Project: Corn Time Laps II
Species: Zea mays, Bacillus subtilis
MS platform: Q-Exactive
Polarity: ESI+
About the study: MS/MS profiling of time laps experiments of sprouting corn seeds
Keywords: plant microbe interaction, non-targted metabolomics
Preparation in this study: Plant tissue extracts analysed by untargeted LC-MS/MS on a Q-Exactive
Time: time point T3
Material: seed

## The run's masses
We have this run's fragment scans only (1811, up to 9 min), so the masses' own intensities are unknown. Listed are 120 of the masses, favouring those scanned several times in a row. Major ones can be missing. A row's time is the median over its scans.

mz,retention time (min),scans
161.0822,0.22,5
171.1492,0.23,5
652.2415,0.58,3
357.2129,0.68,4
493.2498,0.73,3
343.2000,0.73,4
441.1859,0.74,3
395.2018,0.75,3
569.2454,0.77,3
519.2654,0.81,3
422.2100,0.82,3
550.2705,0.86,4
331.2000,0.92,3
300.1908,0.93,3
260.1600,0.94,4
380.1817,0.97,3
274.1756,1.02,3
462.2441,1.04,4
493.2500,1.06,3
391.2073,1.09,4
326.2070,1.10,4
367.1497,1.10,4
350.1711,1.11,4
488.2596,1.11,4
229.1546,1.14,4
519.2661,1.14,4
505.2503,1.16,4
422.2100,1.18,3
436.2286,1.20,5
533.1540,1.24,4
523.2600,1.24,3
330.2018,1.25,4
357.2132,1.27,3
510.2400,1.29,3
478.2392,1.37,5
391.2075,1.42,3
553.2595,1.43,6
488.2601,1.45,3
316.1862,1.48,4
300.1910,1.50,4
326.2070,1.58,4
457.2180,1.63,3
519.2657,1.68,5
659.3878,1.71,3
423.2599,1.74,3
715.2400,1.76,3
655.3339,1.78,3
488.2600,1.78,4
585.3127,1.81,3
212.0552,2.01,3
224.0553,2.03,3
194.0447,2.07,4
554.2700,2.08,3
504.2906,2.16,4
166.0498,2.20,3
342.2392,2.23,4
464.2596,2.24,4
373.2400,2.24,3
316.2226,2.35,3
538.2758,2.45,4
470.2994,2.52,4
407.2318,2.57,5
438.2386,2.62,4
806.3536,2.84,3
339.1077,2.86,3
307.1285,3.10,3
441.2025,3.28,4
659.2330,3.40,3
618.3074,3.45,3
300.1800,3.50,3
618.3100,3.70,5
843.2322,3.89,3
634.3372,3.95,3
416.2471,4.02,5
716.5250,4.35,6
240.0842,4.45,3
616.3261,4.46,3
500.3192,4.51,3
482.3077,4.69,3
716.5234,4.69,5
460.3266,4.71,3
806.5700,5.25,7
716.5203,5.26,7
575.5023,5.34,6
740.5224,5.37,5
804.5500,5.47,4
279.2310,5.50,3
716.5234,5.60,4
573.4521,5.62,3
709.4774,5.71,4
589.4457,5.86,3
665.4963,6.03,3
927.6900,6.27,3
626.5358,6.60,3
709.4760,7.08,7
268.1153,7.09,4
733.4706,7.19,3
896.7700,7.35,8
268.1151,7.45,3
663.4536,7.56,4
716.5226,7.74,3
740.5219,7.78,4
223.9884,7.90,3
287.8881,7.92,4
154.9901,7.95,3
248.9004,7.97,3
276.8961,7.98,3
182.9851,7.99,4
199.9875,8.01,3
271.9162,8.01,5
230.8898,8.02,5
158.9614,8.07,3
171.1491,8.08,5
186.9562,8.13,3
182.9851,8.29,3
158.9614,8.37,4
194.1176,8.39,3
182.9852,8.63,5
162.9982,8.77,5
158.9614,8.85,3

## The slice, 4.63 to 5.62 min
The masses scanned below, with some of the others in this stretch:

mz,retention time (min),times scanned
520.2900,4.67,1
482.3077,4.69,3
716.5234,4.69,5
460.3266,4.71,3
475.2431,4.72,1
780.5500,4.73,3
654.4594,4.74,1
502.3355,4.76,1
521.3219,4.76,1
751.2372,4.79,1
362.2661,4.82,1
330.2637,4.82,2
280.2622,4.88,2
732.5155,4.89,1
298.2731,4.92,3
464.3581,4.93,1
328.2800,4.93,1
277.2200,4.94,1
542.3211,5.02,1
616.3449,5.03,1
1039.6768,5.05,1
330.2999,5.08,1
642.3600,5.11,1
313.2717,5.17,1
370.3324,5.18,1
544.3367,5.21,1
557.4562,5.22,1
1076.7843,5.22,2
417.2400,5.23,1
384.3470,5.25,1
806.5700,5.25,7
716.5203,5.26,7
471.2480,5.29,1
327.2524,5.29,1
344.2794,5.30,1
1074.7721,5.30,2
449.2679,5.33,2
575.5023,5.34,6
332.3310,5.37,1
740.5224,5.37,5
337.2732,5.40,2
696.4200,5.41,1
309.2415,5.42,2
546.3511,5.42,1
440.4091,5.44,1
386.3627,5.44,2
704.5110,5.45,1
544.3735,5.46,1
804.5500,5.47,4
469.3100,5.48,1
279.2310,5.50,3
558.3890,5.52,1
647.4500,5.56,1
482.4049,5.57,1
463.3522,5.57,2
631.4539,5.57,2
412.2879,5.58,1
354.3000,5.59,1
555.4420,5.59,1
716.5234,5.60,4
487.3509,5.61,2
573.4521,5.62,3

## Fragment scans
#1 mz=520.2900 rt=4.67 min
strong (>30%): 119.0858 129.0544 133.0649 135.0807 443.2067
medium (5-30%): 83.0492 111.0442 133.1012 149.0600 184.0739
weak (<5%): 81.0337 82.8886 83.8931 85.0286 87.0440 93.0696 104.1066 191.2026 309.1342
Ion C28H42NO8+, likely [M+NH4]+ of C28H38O8; structure open. (p = 0.78).
Peak formulas, by exact mass:
443.2067 C25H31O7+
309.1342 C16H21O6+
149.0600 C9H9O2+
135.0807 C9H11O+
133.1012 C10H13+
133.0649 C9H9O+
129.0544 C6H9O3+
119.0858 C9H11+
111.0442 C6H7O2+
83.0492 C5H7O+
81.0337 C5H5O+

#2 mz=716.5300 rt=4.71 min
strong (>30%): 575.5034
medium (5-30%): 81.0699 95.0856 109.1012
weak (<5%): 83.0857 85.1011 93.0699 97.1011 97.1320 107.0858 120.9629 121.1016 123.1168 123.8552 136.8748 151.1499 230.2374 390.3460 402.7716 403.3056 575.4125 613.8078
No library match. Tentative formulas, best first: C39H74NO10+, score 0.67. Under C39H74NO10+: fragments: 575.5034 C37H67O4+, 123.1168 C9H15+, 121.1016 C9H13+, 109.1012 C8H13+, 95.0856 C7H11+, 93.0699 C7H9+, 85.1011 C6H13+, 81.0699 C6H9+.

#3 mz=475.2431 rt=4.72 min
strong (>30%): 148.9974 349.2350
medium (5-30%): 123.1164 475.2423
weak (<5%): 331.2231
Best ion formula, uncertain: C21H41NaO8P+. (p = 0.52).
Peak formulas, by exact mass:
475.2423 C21H41NaO8P+ (precursor)
349.2350 C19H34NaO4+
148.9974 C2H7NaO4P+
123.1164 C9H15+

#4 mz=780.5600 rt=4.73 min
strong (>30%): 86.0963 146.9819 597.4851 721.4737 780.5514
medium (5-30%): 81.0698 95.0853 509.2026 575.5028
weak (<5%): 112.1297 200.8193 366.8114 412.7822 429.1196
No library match. Formula: undetermined. Fragments with one fitting formula: 95.0853 C7H11+, 86.0963 C5H12N+, 81.0698 C6H9+. Possible markers: 86.0963 (leucine or isoleucine immonium).

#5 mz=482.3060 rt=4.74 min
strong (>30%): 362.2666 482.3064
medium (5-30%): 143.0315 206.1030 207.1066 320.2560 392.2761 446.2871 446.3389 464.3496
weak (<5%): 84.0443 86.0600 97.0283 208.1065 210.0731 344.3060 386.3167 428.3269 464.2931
Best ion formula, uncertain: C24H45NNaO7+. (p = 0.64).
Peak formulas, by exact mass:
482.3064 C24H45NNaO7+ (precursor)
392.2761 C21H39NNaO4+ (loss of C3H6O3)
362.2666 C20H37NNaO3+
320.2560 C18H35NNaO2+
210.0731 C8H13NNaO4+
206.1030 C8H16NO5+
143.0315 C4H8NaO4+
97.0283 C5H5O2+
84.0443 C4H6NO+

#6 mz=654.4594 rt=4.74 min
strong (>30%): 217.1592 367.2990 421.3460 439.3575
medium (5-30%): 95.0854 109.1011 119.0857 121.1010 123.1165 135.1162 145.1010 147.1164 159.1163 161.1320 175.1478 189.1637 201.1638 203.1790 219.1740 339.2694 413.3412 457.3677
Ion C36H64NO9+, likely [M+NH4]+ of C36H60O9; structure open. (p = 0.98).
Peak formulas, by exact mass:
457.3677 C30H49O3+
413.3412 C28H45O2+
339.2694 C24H35O+
219.1740 C15H23O+
217.1592 C15H21O+
203.1790 C15H23+
201.1638 C15H21+
189.1637 C14H21+
175.1478 C13H19+
161.1320 C12H17+
159.1163 C12H15+
147.1164 C11H15+
145.1010 C11H13+
135.1162 C10H15+
123.1165 C9H15+
121.1010 C9H13+
119.0857 C9H11+
109.1011 C8H13+
95.0854 C7H11+

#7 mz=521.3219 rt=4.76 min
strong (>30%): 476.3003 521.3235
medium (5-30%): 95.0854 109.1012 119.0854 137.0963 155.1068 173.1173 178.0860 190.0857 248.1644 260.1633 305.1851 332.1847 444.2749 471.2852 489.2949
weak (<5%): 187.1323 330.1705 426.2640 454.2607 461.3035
Ion C28H45N2O7+, likely [M+H]+ of C28H44N2O7; structure open. (p = 0.90).
Peak formulas, by exact mass:
521.3235 C28H45N2O7+ (precursor)
489.2949 C27H41N2O6+ (loss of CH4O)
476.3003 C27H42NO6+ (loss of CH3NO)
471.2852 C27H39N2O5+
444.2749 C26H38NO5+ (loss of C2H7NO2)
332.1847 C19H26NO4+
305.1851 C17H25N2O3+
260.1633 C16H22NO2+
248.1644 C15H22NO2+
190.0857 C11H12NO2+
178.0860 C10H12NO2+
173.1173 C9H17O3+
155.1068 C9H15O2+
137.0963 C9H13O+
119.0854 C9H11+
109.1012 C8H13+
95.0854 C7H11+

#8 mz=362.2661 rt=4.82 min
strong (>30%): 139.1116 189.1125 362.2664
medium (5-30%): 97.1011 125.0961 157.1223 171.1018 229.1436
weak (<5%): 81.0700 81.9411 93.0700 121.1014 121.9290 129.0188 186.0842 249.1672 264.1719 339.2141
Best ion formula, uncertain: C20H37NNaO3+. This ion alone may not settle the call. (p = 0.55).
Peak formulas, by exact mass:
362.2664 C20H37NNaO3+ (precursor)
171.1018 C9H15O3+
157.1223 C9H17O2+
139.1116 C9H15O+
125.0961 C8H13O+
121.1014 C9H13+
97.1011 C7H13+
93.0700 C7H9+
81.0700 C6H9+

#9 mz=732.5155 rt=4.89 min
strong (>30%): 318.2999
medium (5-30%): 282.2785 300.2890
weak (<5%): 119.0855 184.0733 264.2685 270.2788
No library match. Tentative formulas, best first: C39H75NO9P+, score 0.62; C41H70N3O8+, score 0.08. If right, neutral C39H74NO9P, [M+H]+. Under C39H75NO9P+: assigned product ions: 318.2999 C18H40NO3+, 300.2890 C18H38NO2+, 282.2785 C18H36NO+, 184.0733 C5H15NO4P+.

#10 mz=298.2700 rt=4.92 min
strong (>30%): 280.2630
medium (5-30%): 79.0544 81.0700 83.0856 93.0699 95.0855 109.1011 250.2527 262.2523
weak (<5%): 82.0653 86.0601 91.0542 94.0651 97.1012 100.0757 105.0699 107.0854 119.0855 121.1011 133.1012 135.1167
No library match. Formula: undetermined. Fragments with one fitting formula: 95.0855 C7H11+, 93.0699 C7H9+, 83.0856 C6H11+, 81.0700 C6H9+, 79.0544 C6H7+.

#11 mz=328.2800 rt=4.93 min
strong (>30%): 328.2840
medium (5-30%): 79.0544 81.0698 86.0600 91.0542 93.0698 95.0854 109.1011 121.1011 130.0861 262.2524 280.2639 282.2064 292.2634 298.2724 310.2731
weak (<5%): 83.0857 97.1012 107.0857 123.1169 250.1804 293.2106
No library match. Formula: undetermined. Fragments with one fitting formula: 123.1169 C9H15+, 121.1011 C9H13+, 109.1011 C8H13+, 107.0857 C8H11+, 97.1012 C7H13+, 95.0854 C7H11+, 93.0698 C7H9+, 91.0542 C7H7+, 86.0600 C4H8NO+, 83.0857 C6H11+, 81.0698 C6H9+, 79.0544 C6H7+. Possible markers: 91.0542 (benzyl or tropylium).

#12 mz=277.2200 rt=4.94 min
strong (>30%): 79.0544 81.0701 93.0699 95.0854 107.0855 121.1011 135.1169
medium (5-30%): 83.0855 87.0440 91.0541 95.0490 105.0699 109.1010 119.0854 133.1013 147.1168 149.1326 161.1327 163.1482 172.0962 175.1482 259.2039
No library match. Tentative formulas, best first: C15H33O2S+, score 0.09.

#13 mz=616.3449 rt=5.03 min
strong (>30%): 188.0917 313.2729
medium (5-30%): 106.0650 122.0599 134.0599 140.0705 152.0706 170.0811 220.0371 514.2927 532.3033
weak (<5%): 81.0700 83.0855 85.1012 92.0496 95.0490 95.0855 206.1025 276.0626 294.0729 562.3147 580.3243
Ion C27H55NO12P+, likely [M+H]+ of C27H54NO12P; structure open. (p = 0.88). Class: Glycerophospholipids.
Structure candidates for C27H54NO12P [M+H]+, most likely first:
CCCCCCCCCCCCCCCC(=O)OCC(O)COP(=O)(O)OCCNCC1(O)OCC(O)C(O)C1O, p=0.41
CCCCCCCCCCCCCCCC(=O)OC(CO)COP(=O)(O)OCCNCC1(O)OCC(O)C(O)C1O, p=0.13
something else, p=0.46
Peak formulas, by exact mass:
532.3033 C26H47NO8P+
514.2927 C26H45NO7P+
313.2729 C19H37O3+
220.0371 C7H11NO5P+
206.1025 C8H16NO5+
188.0917 C8H14NO4+
170.0811 C8H12NO3+
152.0706 C8H10NO2+
140.0705 C7H10NO2+
134.0599 C8H8NO+
122.0599 C7H8NO+
106.0650 C7H8N+
95.0855 C7H11+

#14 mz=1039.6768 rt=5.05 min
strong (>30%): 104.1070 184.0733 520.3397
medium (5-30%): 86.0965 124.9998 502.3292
Best ion formula, uncertain: C52H101N2O14P2+. (p = 0.84). Class: Glycerophospholipids.
Peak formulas, by exact mass:
184.0733 C5H15NO4P+
124.9998 C2H6O4P+
104.1070 C5H14NO+
86.0965 C5H12N+

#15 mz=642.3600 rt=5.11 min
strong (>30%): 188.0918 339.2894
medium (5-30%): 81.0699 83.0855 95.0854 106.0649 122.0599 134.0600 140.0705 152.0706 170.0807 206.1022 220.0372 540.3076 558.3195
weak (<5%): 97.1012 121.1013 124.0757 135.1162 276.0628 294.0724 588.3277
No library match. Tentative formulas, best first: C29H57NO12P+, score 0.19. Fragments with one fitting formula: 152.0706 C8H10NO2+, 106.0649 C7H8N+, 95.0854 C7H11+, 83.0855 C6H11+, 81.0699 C6H9+.

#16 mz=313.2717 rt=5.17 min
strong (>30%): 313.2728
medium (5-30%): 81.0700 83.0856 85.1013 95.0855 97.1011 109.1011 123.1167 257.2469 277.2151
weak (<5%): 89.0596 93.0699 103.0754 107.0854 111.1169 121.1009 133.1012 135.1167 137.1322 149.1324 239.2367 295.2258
Tentatively the lipid MG 16:0 (C19H38O4, [M+H-H2O]+). (p = 0.53).
Peak formulas, by exact mass:
313.2728 C19H37O3+ (precursor)
257.2469 C16H33O2+ (loss of C3H4O)
239.2367 C16H31O+ (loss of C3H6O2)
149.1324 C11H17+
137.1322 C10H17+
135.1167 C10H15+
133.1012 C10H13+
123.1167 C9H15+
121.1009 C9H13+
111.1169 C8H15+
109.1011 C8H13+
107.0854 C8H11+
103.0754 C5H11O2+
97.1011 C7H13+
95.0855 C7H11+
93.0699 C7H9+
85.1013 C6H13+
83.0856 C6H11+
81.0700 C6H9+

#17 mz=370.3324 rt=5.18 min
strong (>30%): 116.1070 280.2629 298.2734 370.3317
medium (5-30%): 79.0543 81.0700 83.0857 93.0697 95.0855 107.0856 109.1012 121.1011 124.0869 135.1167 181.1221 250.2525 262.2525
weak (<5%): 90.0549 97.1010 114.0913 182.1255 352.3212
Tentatively the lipid Cer 22:1;O2 (C22H43NO3, [M+H]+). (p = 0.62).
Peak formulas, by exact mass:
370.3317 C22H44NO3+ (precursor)
352.3212 C22H42NO2+ (loss of H2O)
298.2734 C18H36NO2+ (loss of C4H8O)
280.2629 C18H34NO+ (loss of C4H10O2)
250.2525 C17H32N+
181.1221 C11H17O2+
135.1167 C10H15+
121.1011 C9H13+
116.1070 C6H14NO+
114.0913 C6H12NO+
109.1012 C8H13+
107.0856 C8H11+
97.1010 C7H13+
95.0855 C7H11+
93.0697 C7H9+
90.0549 C3H8NO2+
83.0857 C6H11+
81.0700 C6H9+
79.0543 C6H7+

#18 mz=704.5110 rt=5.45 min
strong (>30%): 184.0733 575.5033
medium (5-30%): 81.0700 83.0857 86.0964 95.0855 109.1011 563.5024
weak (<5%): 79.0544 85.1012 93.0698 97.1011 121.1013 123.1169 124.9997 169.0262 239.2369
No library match. Formula: undetermined. Fragments with one fitting formula: 109.1011 C8H13+, 95.0855 C7H11+, 86.0964 C5H12N+, 83.0857 C6H11+, 81.0700 C6H9+.

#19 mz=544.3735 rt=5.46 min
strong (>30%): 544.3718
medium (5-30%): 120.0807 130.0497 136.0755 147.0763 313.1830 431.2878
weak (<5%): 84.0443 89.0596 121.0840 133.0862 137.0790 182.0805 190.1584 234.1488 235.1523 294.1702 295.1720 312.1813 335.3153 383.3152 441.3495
Ion C29H51N3NaO5+, likely [M+Na]+ of C29H51N3O5; structure open. (p = 0.96).
Peak formulas, by exact mass:
544.3718 C29H51N3NaO5+ (precursor)
441.3495 C28H45N2O2+
431.2878 C23H40N2NaO4+
312.1813 C16H26NO5+
294.1702 C16H24NO4+
234.1488 C14H20NO2+
190.1584 C13H20N+
182.0805 C9H12NO3+
147.0763 C5H11N2O3+
136.0755 C8H10NO+
130.0497 C5H8NO3+
120.0807 C8H10N+
84.0443 C4H6NO+

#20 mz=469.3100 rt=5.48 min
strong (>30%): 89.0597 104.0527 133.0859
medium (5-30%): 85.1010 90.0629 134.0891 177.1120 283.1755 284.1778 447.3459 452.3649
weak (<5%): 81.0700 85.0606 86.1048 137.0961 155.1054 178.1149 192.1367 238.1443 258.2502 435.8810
Ion C25H45N2O4S+, likely [M+H]+ of C25H44N2O4S; structure open. (p = 0.86). Class: Carboxylic acids and derivatives. This scan alone may not settle the call.
Structure candidates for C25H44N2O4S [M+H]+, most likely first:
CCCCCC=CCC=CCCCCCCCC(=O)NC(CCSC)C(=O)NCC(=O)O (in silico), p=0.13
something else, p=0.87
Peak formulas, by exact mass:
238.1443 C13H20NO3+
104.0527 C4H10NS+
85.1010 C6H13+

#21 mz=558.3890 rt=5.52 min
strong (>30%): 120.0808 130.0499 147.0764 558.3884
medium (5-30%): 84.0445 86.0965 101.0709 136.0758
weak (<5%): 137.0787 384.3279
Composition C32H52N3O5+; not identified further. (p = 0.99). Class: Carboxylic acids and derivatives.
Peak formulas, by exact mass:
558.3884 C32H52N3O5+ (precursor)
147.0764 C5H11N2O3+
136.0758 C8H10NO+
130.0499 C5H8NO3+
120.0808 C8H10N+
101.0709 C4H9N2O+
86.0965 C5H12N+
84.0445 C4H6NO+

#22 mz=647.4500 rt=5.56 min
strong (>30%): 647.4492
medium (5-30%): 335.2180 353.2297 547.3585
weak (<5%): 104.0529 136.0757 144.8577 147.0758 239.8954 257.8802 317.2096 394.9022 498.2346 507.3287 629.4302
Composition C36H64NaO8+; not identified further. (p = 0.95).
Peak formulas, by exact mass:
647.4492 C36H64NaO8+ (precursor)
547.3585 C30H52NaO7+
353.2297 C18H34NaO5+
335.2180 C18H32NaO4+

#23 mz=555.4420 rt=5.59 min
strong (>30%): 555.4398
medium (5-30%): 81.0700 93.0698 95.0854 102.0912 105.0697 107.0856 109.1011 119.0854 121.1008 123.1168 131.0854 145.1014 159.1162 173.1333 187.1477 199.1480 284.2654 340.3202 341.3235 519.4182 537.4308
Composition C36H59O4+; not identified further. (p = 0.95).
Peak formulas, by exact mass:
555.4398 C36H59O4+ (precursor)
537.4308 C36H57O3+ (loss of H2O)
519.4182 C36H55O2+ (loss of 2 H2O)
199.1480 C15H19+
187.1477 C14H19+
173.1333 C13H17+
159.1162 C12H15+
145.1014 C11H13+
131.0854 C10H11+
123.1168 C9H15+
121.1008 C9H13+
119.0854 C9H11+
109.1011 C8H13+
107.0856 C8H11+
105.0697 C8H9+
95.0854 C7H11+
93.0698 C7H9+
81.0700 C6H9+

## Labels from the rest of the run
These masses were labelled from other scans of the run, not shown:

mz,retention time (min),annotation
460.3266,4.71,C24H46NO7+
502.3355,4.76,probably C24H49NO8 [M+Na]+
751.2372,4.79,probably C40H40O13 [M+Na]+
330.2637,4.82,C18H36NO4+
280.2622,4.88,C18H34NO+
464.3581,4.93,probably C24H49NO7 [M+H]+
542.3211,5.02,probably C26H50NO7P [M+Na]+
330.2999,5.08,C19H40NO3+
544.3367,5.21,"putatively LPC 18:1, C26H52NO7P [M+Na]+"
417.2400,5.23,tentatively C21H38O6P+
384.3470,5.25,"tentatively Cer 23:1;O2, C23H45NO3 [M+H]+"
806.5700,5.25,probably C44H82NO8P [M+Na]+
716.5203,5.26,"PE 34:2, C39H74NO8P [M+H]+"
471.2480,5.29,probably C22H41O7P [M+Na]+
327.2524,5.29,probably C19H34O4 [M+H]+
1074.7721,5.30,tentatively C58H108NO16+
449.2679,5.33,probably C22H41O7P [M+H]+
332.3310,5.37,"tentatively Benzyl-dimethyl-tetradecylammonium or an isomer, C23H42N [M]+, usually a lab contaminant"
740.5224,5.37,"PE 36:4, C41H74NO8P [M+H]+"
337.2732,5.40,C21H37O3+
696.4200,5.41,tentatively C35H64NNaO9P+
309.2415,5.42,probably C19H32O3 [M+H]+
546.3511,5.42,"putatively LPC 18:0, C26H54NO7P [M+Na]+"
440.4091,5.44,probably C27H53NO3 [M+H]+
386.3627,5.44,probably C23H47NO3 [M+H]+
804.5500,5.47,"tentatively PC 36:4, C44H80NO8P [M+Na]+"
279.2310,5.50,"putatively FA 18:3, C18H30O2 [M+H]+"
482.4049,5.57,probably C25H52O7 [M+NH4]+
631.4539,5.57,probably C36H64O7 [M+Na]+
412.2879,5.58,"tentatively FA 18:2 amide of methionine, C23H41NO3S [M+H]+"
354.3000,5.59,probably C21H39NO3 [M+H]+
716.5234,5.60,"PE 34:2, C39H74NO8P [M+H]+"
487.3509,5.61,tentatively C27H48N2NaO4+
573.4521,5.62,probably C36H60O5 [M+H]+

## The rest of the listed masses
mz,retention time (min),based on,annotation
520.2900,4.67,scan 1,probably C28H38O8 [M+NH4]+
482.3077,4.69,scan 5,tentatively C24H45NNaO7+
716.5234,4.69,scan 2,not assigned
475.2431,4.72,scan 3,tentatively C21H41NaO8P+
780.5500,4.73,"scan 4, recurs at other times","not assigned (perhaps background, or a peak's tail)"
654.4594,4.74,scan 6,probably C36H60O9 [M+NH4]+
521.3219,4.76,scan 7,probably C28H44N2O7 [M+H]+
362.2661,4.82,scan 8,tentatively C20H37NNaO3+
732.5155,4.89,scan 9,not assigned
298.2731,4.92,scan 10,not assigned
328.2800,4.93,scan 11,not assigned
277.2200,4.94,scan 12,not assigned
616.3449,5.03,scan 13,probably C27H54NO12P [M+H]+
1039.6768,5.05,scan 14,tentatively C52H101N2O14P2+
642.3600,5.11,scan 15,not assigned
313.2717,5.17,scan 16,"tentatively MG 16:0, C19H38O4 [M+H-H2O]+"
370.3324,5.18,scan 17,"tentatively Cer 22:1;O2, C22H43NO3 [M+H]+"
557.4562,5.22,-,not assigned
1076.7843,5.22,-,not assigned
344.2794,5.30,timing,probably [M+NH4]+ of the molecule that gives 327.2524 (C19H34O4)
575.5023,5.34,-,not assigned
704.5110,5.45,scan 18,not assigned
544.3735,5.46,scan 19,probably C29H51N3O5 [M+Na]+
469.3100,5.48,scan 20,probably C25H44N2O4S [M+H]+
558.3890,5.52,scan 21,C32H52N3O5+
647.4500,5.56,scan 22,C36H64NaO8+
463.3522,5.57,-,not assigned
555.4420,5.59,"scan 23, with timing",probably [M+H-H2O]+ of the molecule that gives 573.4521 (C36H60O5)

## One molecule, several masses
- At 5.29 min, 2 masses probably come from one molecule, C19H34O4: 327.2524 [M+H]+ and 344.2794 [M+NH4]+.
- At 5.62 min, 2 masses probably come from one molecule, C36H60O5: 573.4521 [M+H]+ and 555.4420 [M+H-H2O]+.